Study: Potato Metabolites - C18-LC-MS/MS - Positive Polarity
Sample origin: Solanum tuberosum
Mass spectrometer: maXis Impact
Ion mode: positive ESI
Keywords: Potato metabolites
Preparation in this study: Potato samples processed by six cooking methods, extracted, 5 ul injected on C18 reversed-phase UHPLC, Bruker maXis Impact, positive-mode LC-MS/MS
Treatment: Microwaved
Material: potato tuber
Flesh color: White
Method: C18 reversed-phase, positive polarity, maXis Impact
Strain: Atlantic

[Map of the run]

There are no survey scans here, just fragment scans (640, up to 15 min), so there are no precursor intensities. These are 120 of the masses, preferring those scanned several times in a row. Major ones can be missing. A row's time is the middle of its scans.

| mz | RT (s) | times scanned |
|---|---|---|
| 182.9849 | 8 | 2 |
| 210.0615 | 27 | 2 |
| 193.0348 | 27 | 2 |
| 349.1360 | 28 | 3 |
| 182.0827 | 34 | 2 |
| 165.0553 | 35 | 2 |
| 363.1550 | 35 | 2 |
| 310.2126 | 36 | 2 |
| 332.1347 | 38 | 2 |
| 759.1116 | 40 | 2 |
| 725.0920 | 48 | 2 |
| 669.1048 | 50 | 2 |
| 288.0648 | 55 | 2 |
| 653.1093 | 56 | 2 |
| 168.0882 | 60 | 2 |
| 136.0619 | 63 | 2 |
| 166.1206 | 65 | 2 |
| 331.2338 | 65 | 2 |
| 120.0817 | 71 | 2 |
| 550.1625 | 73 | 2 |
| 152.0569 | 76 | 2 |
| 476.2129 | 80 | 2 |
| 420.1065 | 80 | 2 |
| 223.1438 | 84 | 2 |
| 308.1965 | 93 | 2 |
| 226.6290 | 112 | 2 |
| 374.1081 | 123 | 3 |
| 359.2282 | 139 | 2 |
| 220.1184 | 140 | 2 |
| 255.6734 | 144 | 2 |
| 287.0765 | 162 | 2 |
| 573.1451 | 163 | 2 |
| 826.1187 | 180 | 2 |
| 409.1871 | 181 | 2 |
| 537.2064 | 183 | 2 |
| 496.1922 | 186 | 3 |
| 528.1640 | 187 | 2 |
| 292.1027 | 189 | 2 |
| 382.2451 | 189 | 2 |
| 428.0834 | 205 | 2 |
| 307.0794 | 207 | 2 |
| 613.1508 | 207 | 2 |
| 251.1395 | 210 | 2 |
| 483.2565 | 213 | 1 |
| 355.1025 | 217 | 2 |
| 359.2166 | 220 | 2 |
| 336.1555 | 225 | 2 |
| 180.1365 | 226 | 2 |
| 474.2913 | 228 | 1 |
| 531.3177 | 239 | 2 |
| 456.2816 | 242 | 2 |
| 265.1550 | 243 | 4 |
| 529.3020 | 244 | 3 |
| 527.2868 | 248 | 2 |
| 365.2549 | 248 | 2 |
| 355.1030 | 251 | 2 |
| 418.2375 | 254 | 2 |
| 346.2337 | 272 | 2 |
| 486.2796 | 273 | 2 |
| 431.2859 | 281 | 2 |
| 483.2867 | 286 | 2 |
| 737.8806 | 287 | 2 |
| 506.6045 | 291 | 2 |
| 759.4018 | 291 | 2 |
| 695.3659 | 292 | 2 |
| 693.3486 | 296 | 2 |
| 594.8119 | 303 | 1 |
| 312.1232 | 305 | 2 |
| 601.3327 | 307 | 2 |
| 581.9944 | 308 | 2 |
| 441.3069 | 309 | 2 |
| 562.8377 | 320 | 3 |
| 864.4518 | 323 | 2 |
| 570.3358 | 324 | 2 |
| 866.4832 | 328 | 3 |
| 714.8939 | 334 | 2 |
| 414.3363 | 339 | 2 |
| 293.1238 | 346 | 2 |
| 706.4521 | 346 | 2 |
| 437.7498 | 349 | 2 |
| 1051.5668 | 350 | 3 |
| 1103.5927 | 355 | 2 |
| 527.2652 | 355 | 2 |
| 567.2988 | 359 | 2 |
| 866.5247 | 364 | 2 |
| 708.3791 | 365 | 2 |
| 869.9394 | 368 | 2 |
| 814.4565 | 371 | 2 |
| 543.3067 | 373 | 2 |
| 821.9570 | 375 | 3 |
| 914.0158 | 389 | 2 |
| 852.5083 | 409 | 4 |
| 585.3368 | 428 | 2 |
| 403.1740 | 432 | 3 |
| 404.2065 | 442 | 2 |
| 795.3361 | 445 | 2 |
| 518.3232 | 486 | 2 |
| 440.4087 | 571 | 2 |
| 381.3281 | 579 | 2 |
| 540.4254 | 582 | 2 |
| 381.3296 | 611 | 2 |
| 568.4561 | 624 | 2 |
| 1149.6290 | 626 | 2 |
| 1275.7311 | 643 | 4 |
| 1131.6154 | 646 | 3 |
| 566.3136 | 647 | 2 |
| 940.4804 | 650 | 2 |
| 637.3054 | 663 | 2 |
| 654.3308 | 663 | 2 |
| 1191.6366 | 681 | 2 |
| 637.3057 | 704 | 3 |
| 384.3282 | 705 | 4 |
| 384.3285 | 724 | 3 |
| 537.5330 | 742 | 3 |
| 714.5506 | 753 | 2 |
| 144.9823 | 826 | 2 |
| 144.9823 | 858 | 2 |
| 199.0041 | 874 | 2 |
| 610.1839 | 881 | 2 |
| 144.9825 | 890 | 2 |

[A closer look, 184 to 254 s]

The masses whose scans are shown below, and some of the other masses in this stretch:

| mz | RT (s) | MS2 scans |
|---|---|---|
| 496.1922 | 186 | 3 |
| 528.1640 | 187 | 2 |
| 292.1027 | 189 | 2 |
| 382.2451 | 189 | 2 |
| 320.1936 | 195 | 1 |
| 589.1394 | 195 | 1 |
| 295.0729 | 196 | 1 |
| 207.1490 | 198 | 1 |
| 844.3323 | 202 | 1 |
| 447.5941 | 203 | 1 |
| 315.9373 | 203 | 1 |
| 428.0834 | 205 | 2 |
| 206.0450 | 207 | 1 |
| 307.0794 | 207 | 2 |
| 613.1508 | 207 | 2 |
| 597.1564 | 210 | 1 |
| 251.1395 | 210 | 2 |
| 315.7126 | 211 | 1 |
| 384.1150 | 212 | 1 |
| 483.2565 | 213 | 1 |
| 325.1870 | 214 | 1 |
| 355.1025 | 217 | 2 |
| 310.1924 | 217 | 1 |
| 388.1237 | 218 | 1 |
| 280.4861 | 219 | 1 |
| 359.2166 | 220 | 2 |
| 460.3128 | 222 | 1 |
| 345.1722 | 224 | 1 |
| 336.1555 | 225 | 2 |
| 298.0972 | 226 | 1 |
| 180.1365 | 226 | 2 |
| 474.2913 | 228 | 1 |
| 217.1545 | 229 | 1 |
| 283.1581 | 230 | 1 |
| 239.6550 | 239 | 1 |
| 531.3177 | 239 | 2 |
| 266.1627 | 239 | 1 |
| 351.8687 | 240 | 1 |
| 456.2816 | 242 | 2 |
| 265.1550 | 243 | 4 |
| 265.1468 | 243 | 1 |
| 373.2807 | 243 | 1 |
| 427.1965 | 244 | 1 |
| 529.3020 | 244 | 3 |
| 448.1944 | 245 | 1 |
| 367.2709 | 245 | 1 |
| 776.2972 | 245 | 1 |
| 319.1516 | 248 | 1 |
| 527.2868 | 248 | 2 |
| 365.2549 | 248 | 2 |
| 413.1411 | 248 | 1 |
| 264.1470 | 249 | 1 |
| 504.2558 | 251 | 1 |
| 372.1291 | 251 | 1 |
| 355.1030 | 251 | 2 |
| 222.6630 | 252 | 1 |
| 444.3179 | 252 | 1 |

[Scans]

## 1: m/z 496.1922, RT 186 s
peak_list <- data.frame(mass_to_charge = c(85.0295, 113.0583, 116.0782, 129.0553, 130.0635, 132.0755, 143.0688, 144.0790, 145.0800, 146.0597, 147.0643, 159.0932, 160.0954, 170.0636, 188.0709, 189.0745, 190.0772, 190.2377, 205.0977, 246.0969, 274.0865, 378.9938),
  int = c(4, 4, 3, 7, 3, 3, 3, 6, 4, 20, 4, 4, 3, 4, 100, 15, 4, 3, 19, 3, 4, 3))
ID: Likely formula C22H29N3O10 ([M+H]+, ion C22H30N3O10+). Estimated probability 0.83.
Peak formulas, by exact mass:
129.0553 C6H9O3+
146.0597 C9H8NO+
188.0709 C11H10NO2+
205.0977 C11H13N2O2+

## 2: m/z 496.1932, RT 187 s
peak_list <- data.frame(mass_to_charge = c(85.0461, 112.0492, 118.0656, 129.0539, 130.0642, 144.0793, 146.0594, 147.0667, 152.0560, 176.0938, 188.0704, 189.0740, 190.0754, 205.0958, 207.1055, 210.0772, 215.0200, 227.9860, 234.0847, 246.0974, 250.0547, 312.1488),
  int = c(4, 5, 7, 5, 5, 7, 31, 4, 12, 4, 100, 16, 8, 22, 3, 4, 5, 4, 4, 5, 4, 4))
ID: Likely formula C22H29N3O10 ([M+H]+, ion C22H30N3O10+). Estimated probability 0.81.
Peak formulas, by exact mass:
112.0492 C4H6N3O+
118.0656 C8H8N+
129.0539 C6H9O3+
130.0642 C9H8N+
146.0594 C9H8NO+
152.0560 C4H10NO5+
188.0704 C11H10NO2+
205.0958 C11H13N2O2+
210.0772 C10H12NO4+
215.0200 C8H7O7+
246.0974 C10H16NO6+

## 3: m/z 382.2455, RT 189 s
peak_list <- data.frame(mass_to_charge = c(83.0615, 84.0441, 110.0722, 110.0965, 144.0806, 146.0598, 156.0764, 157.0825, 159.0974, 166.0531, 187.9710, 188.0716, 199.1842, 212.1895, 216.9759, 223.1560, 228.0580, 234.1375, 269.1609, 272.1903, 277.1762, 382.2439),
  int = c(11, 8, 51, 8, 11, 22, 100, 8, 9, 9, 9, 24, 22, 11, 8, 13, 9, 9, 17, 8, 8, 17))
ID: Likely formula C18H31N5O4 ([M+H]+, ion C18H32N5O4+). This scan alone may not settle the call. Estimated probability 0.86.
Peak formulas, by exact mass:
83.0615 C4H7N2+
84.0441 C4H6NO+
110.0965 C7H12N+
144.0806 C10H10N+
146.0598 C9H8NO+
156.0764 C6H10N3O2+
188.0716 C11H10NO2+
223.1560 C11H19N4O+
269.1609 C12H21N4O3+
382.2439 C18H32N5O4+ (precursor)

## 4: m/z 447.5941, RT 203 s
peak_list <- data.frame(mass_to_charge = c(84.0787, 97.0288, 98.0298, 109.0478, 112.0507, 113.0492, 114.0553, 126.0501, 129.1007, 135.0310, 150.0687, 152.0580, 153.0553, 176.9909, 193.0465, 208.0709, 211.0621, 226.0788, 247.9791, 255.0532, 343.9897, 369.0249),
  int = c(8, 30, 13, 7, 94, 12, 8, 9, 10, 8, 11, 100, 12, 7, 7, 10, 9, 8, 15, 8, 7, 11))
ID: Fragments with one fitting formula: 114.0553 C5H8NO2+, 97.0288 C5H5O2+. No confident formula. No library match.

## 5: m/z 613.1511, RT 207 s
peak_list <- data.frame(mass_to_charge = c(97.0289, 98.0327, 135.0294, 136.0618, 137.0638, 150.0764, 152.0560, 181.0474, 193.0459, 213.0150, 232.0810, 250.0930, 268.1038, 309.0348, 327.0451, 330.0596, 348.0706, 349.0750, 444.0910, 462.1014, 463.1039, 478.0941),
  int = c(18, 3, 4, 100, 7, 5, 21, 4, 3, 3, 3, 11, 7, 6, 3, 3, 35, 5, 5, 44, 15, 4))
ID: Likely formula C20H25N10O11P ([M+H]+, ion C20H26N10O11P+). Estimated probability 0.96.
Peak formulas, by exact mass:
97.0289 C5H5O2+
136.0618 C5H6N5+
Candidates for C20H25N10O11P [M+H]+, with the chance of each:
Nc1nc2c(ncn2C2OC(CO)C(O)C2OP(=O)(O)OCC2OC(n3cnc4c(N)ncnc43)C(O)C2O)c(=O)[nH]1 (24%)
Nc1nc2c(ncn2C2OC(COP(=O)(O)OC3C(CO)OC(n4cnc5c(N)ncnc54)C3O)C(O)C2O)c(=O)[nH]1 (17%)
Nc1nc2c(ncn2C2OC(CO)C(OP(=O)(O)OCC3OC(n4cnc5c(N)ncnc54)C(O)C3O)C2O)c(=O)[nH]1 (7%)
Nc1nc2c(ncn2C2OC(COP(=O)(O)OCC3OC(n4cnc5c(N)ncnc54)C(O)C3O)C(O)C2O)c(=O)[nH]1 (3%)
not listed (49%)

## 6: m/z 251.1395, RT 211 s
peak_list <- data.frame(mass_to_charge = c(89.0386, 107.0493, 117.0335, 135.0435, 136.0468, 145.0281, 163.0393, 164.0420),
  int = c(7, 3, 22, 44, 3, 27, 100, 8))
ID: [M+H]+ of C13H18N2O3, probably Caffeoyl putrescin, NCCCCNC(=O)C=Cc1ccc(O)c(O)c1. Estimated probability 0.88.
Peak formulas, by exact mass:
89.0386 C7H5+
117.0335 C8H5O+
135.0435 C8H7O2+
163.0393 C9H7O3+ caffeoyl acylium
Candidates for C13H18N2O3 [M+H]+, with the chance of each:
Caffeoyl putrescin, NCCCCNC(=O)C=Cc1ccc(O)c(O)c1 (88%)
not listed (12%)

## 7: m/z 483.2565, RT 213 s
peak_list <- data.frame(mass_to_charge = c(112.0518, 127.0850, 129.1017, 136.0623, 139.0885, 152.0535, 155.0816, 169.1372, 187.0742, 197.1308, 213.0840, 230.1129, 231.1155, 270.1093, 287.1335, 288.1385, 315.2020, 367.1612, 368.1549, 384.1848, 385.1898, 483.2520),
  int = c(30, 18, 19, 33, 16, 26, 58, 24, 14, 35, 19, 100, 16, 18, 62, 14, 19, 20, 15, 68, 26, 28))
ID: No confident formula. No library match.

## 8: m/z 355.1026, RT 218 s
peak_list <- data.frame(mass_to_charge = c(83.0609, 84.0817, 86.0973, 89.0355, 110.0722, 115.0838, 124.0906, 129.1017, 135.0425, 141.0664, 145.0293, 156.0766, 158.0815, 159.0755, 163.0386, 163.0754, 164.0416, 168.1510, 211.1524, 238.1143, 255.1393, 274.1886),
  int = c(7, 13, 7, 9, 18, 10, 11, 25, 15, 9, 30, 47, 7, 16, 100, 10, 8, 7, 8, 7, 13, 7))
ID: Fragments with one fitting formula: 158.0815 C7H12NO3+, 86.0973 C5H12N+, 84.0817 C5H10N+, 83.0609 C4H7N2+. No confident formula. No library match.

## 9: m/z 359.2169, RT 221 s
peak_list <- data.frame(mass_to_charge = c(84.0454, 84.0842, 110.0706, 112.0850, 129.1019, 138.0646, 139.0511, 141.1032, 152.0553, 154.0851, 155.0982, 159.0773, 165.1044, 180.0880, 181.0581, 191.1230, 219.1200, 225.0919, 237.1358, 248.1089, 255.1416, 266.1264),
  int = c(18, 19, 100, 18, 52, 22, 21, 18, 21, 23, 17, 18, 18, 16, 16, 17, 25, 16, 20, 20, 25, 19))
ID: Fragments with one fitting formula: 141.1032 C7H13N2O+, 84.0454 C4H6NO+. No confident formula. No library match.

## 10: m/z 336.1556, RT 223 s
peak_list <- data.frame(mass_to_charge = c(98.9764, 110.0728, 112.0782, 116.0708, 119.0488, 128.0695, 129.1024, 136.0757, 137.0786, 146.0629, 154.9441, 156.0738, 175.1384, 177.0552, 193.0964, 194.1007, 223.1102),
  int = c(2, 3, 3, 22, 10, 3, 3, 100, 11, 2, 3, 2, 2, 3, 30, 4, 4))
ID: Tentatively Gly-Tyr-Pro, NCC(=O)NC(Cc1ccc(O)cc1)C(=O)N1CCCC1C(=O)O or a related isomer (C16H21N3O5, [M+H]+). Estimated probability 0.51. Likely class: Carboxylic acids and derivatives.
Peak formulas, by exact mass:
116.0708 C5H10NO2+
119.0488 C8H7O+
136.0757 C8H10NO+
193.0964 C10H13N2O2+
Candidates for C16H21N3O5 [M+H]+, with the chance of each:
Gly-Tyr-Pro, NCC(=O)NC(Cc1ccc(O)cc1)C(=O)N1CCCC1C(=O)O (43%)
Tyr-Gly-Pro, NC(Cc1ccc(O)cc1)C(=O)NCC(=O)N1CCCC1C(=O)O (5%)
not listed (52%)

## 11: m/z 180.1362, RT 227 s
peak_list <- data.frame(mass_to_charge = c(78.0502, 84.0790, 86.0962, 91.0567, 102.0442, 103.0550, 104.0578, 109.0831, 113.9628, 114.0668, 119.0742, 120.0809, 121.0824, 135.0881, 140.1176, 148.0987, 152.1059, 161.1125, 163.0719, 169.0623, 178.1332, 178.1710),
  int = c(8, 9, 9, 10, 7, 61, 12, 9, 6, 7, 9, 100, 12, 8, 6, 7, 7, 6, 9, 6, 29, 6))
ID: Fragments with one fitting formula: 120.0809 C8H10N+, 86.0962 C5H12N+. No confident formula. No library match.

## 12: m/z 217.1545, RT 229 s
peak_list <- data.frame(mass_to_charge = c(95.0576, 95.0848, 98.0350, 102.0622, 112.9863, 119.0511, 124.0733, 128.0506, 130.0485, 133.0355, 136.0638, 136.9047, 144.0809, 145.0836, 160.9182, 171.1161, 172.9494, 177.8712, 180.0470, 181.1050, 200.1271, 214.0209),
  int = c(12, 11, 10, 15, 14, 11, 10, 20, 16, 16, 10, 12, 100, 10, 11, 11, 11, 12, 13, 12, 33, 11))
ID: Ion formula probably C10H21N2O3+. This spectrum alone may not be enough to confirm it. Some main peaks are unassigned, so the spectrum may be mixed.

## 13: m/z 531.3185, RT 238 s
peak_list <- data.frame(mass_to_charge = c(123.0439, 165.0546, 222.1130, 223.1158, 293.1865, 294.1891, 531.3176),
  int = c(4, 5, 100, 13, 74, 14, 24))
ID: [M+H]+ of C28H42N4O6, probably Kukoamine A, O=C(CCc1ccc(O)c(O)c1)NCCCNCCCCNCCCNC(=O)CCc1ccc(O)c(O)c1. Estimated probability 0.80. Likely class: Phenols.
Peak formulas, by exact mass:
123.0439 C7H7O2+
165.0546 C9H9O3+
222.1130 C12H16NO3+
293.1865 C16H25N2O3+
531.3176 C28H43N4O6+ (precursor)
Candidates for C28H42N4O6 [M+H]+, with the chance of each:
Kukoamine A, O=C(CCc1ccc(O)c(O)c1)NCCCNCCCCNCCCNC(=O)CCc1ccc(O)c(O)c1 (80%)
Kukoamine B, NCCCN(CCCCNCCCNC(=O)CCc1ccc(O)c(O)c1)C(=O)CCc1ccc(O)c(O)c1 (14%)
not listed (6%)

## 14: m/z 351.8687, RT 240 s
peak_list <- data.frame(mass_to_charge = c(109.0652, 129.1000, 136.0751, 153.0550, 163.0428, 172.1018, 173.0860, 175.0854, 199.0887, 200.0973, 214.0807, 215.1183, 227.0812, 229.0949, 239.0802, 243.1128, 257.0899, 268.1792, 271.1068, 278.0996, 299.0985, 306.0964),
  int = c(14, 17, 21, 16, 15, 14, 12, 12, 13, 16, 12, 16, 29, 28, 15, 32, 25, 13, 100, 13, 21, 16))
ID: No confident formula. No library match.

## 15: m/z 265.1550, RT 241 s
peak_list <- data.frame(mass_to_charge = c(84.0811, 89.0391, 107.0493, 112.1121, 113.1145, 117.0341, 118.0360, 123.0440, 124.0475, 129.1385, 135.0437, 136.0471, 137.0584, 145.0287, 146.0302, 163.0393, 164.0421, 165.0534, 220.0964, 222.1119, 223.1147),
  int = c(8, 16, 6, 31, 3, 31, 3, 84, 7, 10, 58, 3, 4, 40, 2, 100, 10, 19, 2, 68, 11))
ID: Likely formula C14H20N2O3 ([M+H]+, ion C14H21N2O3+). Estimated probability 0.80.
Peak formulas, by exact mass:
84.0811 C5H10N+
89.0391 C7H5+
107.0493 C7H7O+
112.1121 C7H14N+
117.0341 C8H5O+
123.0440 C7H7O2+
129.1385 C7H17N2+
135.0437 C8H7O2+
145.0287 C9H5O2+
163.0393 C9H7O3+
165.0534 C9H9O3+
222.1119 C12H16NO3+ loss of C2H5N
Candidates for C14H20N2O3 [M+H]+, with the chance of each:
N-(5-aminopentyl)-3-(3,4-dihydroxyphenyl)prop-2-enamide, NCCCCCNC(=O)C=Cc1ccc(O)c(O)c1 (in silico) (15%)
not listed (85%)

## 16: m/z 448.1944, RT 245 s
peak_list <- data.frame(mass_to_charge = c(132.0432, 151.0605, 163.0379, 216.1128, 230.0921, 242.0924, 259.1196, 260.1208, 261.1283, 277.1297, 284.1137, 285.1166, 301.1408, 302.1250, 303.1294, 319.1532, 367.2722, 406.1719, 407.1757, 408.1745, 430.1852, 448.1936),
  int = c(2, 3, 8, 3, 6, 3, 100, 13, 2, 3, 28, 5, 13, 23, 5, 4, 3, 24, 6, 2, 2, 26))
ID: [M+H]+ of C19H25N7O6; best candidate, uncertain: NC1=NC2NCC(CNc3ccc(C(=O)NC(CCC(=O)O)C(=O)O)cc3)NC2C(=O)N1. Estimated probability 0.57.
Peak formulas, by exact mass:
163.0379 C9H7O3+
230.0921 C12H12N3O2+
259.1196 C13H15N4O2+
302.1250 C14H16N5O3+
406.1719 C18H24N5O6+ loss of CH2N2
448.1936 C19H26N7O6+ (precursor)
Candidates for C19H25N7O6 [M+H]+, with the chance of each:
NC1=NC2NCC(CNc3ccc(C(=O)NC(CCC(=O)O)C(=O)O)cc3)NC2C(=O)N1 (57%)
not listed (43%)

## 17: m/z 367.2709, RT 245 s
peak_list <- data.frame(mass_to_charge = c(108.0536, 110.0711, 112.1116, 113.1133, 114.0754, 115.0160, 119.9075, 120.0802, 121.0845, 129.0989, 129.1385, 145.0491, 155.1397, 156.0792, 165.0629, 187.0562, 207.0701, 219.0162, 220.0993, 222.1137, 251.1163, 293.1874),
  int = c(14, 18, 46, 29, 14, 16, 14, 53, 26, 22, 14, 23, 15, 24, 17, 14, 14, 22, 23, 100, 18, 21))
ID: Ion formula probably C19H35N4O3+.

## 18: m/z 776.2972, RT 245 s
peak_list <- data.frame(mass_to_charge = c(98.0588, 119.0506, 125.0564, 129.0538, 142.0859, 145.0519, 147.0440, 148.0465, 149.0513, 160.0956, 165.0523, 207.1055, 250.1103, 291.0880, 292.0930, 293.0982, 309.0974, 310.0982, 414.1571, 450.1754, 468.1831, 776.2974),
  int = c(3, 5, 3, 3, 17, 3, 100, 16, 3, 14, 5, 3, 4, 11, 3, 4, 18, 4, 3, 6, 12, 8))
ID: Likely formula C34H49NO19 ([M+H]+, ion C34H50NO19+). Estimated probability 0.83. Likely class: Cinnamic acids and derivatives.
Peak formulas, by exact mass:
142.0859 C7H12NO2+
147.0440 C9H7O2+
160.0956 C7H14NO3+
309.0974 C15H17O7+
450.1754 C22H28NO9+
776.2974 C34H50NO19+ (precursor)

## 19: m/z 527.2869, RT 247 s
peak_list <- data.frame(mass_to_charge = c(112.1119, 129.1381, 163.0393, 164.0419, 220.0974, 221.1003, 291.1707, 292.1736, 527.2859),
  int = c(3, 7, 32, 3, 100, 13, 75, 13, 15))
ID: [M+H]+ of C28H38N4O6; best candidate, uncertain: O=C(C=Cc1ccc(O)c(O)c1)NCCCNCCCCNCCCNC(=O)C=Cc1ccc(O)c(O)c1. Estimated probability 0.64.
Peak formulas, by exact mass:
129.1381 C7H17N2+
163.0393 C9H7O3+
220.0974 C12H14NO3+
291.1707 C16H23N2O3+
527.2859 C28H39N4O6+ (precursor)
Candidates for C28H38N4O6 [M+H]+, with the chance of each:
O=C(C=Cc1ccc(O)c(O)c1)NCCCNCCCCNCCCNC(=O)C=Cc1ccc(O)c(O)c1 (64%)
NCCCNCCCCN(CCCNC(=O)C=Cc1ccc(O)c(O)c1)C(=O)C=Cc1ccc(O)c(O)c1 (4%)
NCCCN(CCCCN(CCCN)C(=O)C=Cc1ccc(O)c(O)c1)C(=O)C=Cc1ccc(O)c(O)c1 (4%)
not listed (28%)

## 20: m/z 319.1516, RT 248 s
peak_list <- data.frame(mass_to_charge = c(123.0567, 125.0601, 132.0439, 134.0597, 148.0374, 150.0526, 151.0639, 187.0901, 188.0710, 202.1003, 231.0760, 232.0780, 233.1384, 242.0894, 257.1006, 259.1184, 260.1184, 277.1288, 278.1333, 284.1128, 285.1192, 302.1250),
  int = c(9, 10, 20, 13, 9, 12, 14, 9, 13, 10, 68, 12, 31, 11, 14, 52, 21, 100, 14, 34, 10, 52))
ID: Likely formula C14H18N6O3 ([M+H]+, ion C14H19N6O3+). This scan alone may not settle the call. Estimated probability 0.72.
Peak formulas, by exact mass:
125.0601 C7H9O2+
132.0439 C8H6NO+
134.0597 C8H8NO+
150.0526 C6H6N4O+•
188.0710 C11H10NO2+
231.0760 C12H11N2O3+ loss of C2H8N4
233.1384 C12H17N4O+ loss of C2H2N2O2
242.0894 C11H10N6O+•
259.1184 C13H15N4O2+ loss of CH4N2O
277.1288 C13H17N4O3+ loss of CH2N2
284.1128 C14H14N5O2+ loss of H2O + NH3
302.1250 C14H16N5O3+ loss of NH3

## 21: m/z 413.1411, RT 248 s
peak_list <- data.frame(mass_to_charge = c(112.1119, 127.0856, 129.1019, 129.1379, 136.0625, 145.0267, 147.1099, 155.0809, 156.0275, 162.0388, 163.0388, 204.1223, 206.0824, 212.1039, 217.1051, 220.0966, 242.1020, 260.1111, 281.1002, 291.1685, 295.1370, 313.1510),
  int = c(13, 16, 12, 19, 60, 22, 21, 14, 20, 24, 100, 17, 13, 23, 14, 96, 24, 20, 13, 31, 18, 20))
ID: Tentatively N6-Threonylcarbamoyladenosine, CC(O)C(NC(=O)Nc1ncnc2c1ncn2C1OC(CO)C(O)C1O)C(=O)O or a related isomer (C15H20N6O8, [M+H]+). This scan alone may not settle the call. Estimated probability 0.67.
Peak formulas, by exact mass:
112.1119 C7H14N+
127.0856 C6H11N2O+
129.1379 C7H17N2+
136.0625 C5H6N5+
155.0809 C7H11N2O2+
162.0388 C5H8NO5+
163.0388 C9H7O3+
204.1223 C9H18NO4+
206.0824 C11H12NO3+
220.0966 C12H14NO3+
313.1510 C13H21N4O5+ loss of C2N2O3
Candidates for C15H20N6O8 [M+H]+, with the chance of each:
N6-Threonylcarbamoyladenosine, CC(O)C(NC(=O)Nc1ncnc2c1ncn2C1OC(CO)C(O)C1O)C(=O)O (43%)
CC(O)C(NC(=O)Nc1ncnc2c1ncn2C1(CO)OCC(O)C1O)C(=O)O (4%)
not listed (53%)

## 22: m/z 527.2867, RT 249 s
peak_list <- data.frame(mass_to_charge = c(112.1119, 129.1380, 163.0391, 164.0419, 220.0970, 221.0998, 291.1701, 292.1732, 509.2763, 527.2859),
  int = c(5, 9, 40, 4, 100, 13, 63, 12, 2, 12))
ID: [M+H]+ of C28H38N4O6; best candidate, uncertain: O=C(C=Cc1ccc(O)c(O)c1)NCCCNCCCCNCCCNC(=O)C=Cc1ccc(O)c(O)c1. Estimated probability 0.64.
Peak formulas, by exact mass:
112.1119 C7H14N+
129.1380 C7H17N2+
163.0391 C9H7O3+
220.0970 C12H14NO3+
291.1701 C16H23N2O3+
527.2859 C28H39N4O6+ (precursor)
Candidates for C28H38N4O6 [M+H]+, with the chance of each:
O=C(C=Cc1ccc(O)c(O)c1)NCCCNCCCCNCCCNC(=O)C=Cc1ccc(O)c(O)c1 (64%)
NCCCNCCCCN(CCCNC(=O)C=Cc1ccc(O)c(O)c1)C(=O)C=Cc1ccc(O)c(O)c1 (4%)
NCCCN(CCCCN(CCCN)C(=O)C=Cc1ccc(O)c(O)c1)C(=O)C=Cc1ccc(O)c(O)c1 (4%)
not listed (28%)

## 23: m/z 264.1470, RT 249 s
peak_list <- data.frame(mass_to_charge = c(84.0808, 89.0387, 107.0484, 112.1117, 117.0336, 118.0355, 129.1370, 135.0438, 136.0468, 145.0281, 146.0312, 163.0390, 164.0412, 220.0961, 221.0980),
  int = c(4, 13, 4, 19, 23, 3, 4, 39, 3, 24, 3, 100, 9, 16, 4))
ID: Fragments with one fitting formula: 112.1117 C7H14N+, 89.0387 C7H5+. No confident formula. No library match.

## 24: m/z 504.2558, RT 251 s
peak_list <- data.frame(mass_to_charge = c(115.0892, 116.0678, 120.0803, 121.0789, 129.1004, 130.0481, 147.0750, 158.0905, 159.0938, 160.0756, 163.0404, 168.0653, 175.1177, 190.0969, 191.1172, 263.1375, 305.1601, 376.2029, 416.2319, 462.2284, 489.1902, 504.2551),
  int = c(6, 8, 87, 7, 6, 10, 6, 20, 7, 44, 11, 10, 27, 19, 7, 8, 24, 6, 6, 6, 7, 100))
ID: Likely formula C23H33N7O6 ([M+H]+, ion C23H34N7O6+). Estimated probability 0.88.
Peak formulas, by exact mass:
120.0803 C8H10N+
160.0756 C10H10NO+
168.0653 C8H10NO3+
175.1177 C6H15N4O2+
190.0969 C10H12N3O+
191.1172 C11H15N2O+
263.1375 C14H19N2O3+
305.1601 C15H21N4O3+
416.2319 C21H30N5O4+ loss of C2H4N2O2
504.2551 C23H34N7O6+ (precursor)
Candidates for C23H33N7O6 [M+H]+, with the chance of each:
CC(NC(=O)C1CCC(=O)N1)C(=O)NC(Cc1ccccc1)C(=O)NC(CCCNC(=N)N)C(=O)O (in silico) (22%)
not listed (78%)

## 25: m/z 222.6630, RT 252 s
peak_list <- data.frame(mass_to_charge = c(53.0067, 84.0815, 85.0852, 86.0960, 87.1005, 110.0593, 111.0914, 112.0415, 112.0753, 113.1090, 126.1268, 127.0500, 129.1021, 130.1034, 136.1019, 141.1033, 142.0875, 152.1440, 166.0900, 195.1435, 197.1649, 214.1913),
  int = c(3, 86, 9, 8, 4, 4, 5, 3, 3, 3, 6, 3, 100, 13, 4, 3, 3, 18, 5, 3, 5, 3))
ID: No confident formula. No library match.

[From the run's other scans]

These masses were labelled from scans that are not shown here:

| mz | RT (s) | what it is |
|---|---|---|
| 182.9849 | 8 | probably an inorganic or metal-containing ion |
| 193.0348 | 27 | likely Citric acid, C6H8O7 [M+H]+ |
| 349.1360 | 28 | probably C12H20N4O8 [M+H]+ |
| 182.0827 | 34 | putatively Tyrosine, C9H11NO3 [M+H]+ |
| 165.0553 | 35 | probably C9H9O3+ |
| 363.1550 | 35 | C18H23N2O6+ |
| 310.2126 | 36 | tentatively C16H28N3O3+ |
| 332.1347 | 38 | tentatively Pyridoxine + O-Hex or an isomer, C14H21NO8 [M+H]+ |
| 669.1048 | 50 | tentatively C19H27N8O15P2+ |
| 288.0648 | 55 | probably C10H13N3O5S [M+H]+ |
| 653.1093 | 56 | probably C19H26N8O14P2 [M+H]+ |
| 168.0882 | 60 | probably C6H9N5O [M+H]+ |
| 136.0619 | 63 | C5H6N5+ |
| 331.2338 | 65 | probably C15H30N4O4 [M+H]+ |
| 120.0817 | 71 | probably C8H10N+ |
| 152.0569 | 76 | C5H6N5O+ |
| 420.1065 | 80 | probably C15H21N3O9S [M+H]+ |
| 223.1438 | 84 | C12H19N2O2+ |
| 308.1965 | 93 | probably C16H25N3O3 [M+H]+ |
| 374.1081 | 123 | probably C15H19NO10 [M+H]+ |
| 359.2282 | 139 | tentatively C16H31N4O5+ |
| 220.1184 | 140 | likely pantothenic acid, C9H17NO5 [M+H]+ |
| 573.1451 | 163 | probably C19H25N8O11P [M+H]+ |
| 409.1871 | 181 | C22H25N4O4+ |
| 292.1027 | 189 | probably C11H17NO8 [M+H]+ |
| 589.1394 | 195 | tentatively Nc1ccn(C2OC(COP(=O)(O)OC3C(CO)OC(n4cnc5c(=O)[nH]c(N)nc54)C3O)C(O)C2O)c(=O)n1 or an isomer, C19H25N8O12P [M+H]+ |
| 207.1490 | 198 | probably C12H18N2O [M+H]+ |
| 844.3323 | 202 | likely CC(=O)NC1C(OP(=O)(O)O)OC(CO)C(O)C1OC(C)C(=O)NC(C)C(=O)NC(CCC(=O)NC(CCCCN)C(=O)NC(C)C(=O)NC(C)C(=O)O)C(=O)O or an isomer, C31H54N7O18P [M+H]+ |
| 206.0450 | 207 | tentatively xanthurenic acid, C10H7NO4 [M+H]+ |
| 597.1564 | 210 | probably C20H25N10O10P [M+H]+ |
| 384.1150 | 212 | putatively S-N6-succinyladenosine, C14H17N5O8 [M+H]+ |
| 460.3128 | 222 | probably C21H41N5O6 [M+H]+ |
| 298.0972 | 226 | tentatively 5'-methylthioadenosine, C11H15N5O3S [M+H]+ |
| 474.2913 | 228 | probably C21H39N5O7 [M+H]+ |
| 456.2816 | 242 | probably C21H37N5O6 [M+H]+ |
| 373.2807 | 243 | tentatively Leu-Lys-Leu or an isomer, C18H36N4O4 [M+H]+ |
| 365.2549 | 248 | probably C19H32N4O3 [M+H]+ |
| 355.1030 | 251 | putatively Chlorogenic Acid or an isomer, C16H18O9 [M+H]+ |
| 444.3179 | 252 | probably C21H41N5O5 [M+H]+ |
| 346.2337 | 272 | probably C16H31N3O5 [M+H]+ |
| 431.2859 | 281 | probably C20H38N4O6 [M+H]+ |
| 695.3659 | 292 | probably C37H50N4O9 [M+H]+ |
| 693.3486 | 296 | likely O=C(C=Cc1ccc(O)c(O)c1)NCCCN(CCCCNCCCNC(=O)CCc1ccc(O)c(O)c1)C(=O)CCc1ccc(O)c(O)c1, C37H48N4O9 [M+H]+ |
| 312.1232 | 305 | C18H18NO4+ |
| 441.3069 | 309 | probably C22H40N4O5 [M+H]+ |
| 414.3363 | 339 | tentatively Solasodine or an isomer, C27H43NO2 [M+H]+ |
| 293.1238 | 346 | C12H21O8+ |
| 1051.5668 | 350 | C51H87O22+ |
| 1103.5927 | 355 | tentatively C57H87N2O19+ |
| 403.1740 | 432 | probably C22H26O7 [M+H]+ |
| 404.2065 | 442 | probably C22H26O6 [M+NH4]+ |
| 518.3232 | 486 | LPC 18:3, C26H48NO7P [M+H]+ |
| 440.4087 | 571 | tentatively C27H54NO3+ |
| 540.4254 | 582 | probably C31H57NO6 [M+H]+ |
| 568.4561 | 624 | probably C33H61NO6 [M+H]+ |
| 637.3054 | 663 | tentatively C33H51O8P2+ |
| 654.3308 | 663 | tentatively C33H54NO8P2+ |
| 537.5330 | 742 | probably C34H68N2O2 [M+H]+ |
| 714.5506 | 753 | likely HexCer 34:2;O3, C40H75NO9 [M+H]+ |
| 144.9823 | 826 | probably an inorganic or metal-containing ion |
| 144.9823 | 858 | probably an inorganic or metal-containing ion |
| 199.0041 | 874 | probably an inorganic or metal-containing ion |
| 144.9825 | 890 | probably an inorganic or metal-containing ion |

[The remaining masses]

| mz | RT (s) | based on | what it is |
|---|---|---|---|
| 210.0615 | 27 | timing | probably [M+NH4]+ of the molecule that gives 193.0348 (likely Citric acid) |
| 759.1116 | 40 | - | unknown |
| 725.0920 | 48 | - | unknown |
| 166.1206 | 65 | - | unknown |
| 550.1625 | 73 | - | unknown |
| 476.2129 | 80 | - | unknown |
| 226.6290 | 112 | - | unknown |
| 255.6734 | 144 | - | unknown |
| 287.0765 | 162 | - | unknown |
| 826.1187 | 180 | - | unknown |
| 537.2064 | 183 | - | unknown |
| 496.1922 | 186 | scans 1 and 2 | probably C22H29N3O10 [M+H]+ |
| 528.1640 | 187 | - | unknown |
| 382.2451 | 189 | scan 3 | probably C18H31N5O4 [M+H]+ |
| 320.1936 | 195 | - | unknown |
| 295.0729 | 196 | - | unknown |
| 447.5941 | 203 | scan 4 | unknown |
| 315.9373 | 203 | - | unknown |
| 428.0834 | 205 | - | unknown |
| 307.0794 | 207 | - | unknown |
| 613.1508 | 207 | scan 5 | probably C20H25N10O11P [M+H]+ |
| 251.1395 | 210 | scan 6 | likely Caffeoyl putrescin, C13H18N2O3 [M+H]+ |
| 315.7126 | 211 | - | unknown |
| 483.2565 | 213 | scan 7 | unknown |
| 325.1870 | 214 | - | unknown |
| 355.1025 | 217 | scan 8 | unknown |
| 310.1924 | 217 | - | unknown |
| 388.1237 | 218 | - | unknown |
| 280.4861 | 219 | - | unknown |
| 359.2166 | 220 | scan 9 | unknown |
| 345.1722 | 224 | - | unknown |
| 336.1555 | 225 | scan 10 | tentatively Gly-Tyr-Pro or an isomer, C16H21N3O5 [M+H]+ |
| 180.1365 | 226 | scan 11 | unknown |
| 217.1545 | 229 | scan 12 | tentatively C10H21N2O3+ (the spectrum may be mixed) |
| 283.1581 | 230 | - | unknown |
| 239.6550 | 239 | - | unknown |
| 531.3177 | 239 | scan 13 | likely Kukoamine A, C28H42N4O6 [M+H]+ |
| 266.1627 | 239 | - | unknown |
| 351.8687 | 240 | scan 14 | unknown |
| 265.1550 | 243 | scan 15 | probably C14H20N2O3 [M+H]+ |
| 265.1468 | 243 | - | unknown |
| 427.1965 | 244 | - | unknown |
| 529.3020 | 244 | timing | probably [2M+H]+ of the molecule that gives 265.1550 (C14H20N2O3) |
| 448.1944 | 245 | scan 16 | tentatively NC1=NC2NCC(CNc3ccc(C(=O)NC(CCC(=O)O)C(=O)O)cc3)NC2C(=O)N1, C19H25N7O6 [M+H]+ |
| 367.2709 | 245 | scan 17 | tentatively C19H35N4O3+ |
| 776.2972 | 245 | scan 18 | probably C34H49NO19 [M+H]+ |
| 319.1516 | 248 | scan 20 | probably C14H18N6O3 [M+H]+ |
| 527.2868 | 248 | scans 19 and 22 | tentatively O=C(C=Cc1ccc(O)c(O)c1)NCCCNCCCCNCCCNC(=O)C=Cc1ccc(O)c(O)c1, C28H38N4O6 [M+H]+ |
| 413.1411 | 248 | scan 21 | tentatively N6-Threonylcarbamoyladenosine or an isomer, C15H20N6O8 [M+H]+ |
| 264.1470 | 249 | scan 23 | unknown |
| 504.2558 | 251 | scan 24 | probably C23H33N7O6 [M+H]+ |
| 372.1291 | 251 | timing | probably [M+NH4]+ of the molecule that gives 355.1030 (putatively Chlorogenic Acid or an isomer) |
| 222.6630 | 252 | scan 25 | unknown |
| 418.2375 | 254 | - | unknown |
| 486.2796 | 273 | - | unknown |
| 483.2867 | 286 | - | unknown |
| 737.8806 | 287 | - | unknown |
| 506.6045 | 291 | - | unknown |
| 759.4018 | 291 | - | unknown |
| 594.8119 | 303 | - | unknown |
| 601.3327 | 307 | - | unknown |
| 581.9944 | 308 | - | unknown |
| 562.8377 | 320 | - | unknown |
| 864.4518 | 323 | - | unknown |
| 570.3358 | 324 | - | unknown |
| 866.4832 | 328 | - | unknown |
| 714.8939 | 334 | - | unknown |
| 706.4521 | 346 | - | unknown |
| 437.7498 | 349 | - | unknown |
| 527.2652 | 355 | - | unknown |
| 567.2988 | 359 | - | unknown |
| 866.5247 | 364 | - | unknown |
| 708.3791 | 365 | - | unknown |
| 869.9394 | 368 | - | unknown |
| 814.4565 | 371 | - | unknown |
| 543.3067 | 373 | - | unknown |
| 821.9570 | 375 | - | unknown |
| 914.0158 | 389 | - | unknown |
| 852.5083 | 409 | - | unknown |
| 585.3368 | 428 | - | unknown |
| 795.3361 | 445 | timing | probably [2M+Na]+ of the molecule that gives 404.2065 (C22H26O6) |
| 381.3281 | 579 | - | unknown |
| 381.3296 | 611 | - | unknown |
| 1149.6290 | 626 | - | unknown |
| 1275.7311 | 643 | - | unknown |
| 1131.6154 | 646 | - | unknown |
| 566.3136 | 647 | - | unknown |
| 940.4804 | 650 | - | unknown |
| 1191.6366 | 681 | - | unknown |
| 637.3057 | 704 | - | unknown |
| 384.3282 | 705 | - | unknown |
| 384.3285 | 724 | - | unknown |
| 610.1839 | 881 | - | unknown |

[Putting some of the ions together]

- At 27 s, 2 masses probably come from one molecule, likely Citric acid (C6H8O7): 193.0348 [M+H]+ and 210.0615 [M+NH4]+.
- At 243 s, 2 masses probably come from one molecule, C14H20N2O3: 265.1550 [M+H]+ and 529.3020 [2M+H]+.
- At 251 s, 2 masses probably come from one molecule, putatively Chlorogenic Acid or an isomer (C16H18O9): 355.1030 [M+H]+ and 372.1291 [M+NH4]+.
- At 442 s, 2 masses probably come from one molecule, C22H26O6: 404.2065 [M+NH4]+ and 795.3361 [2M+Na]+.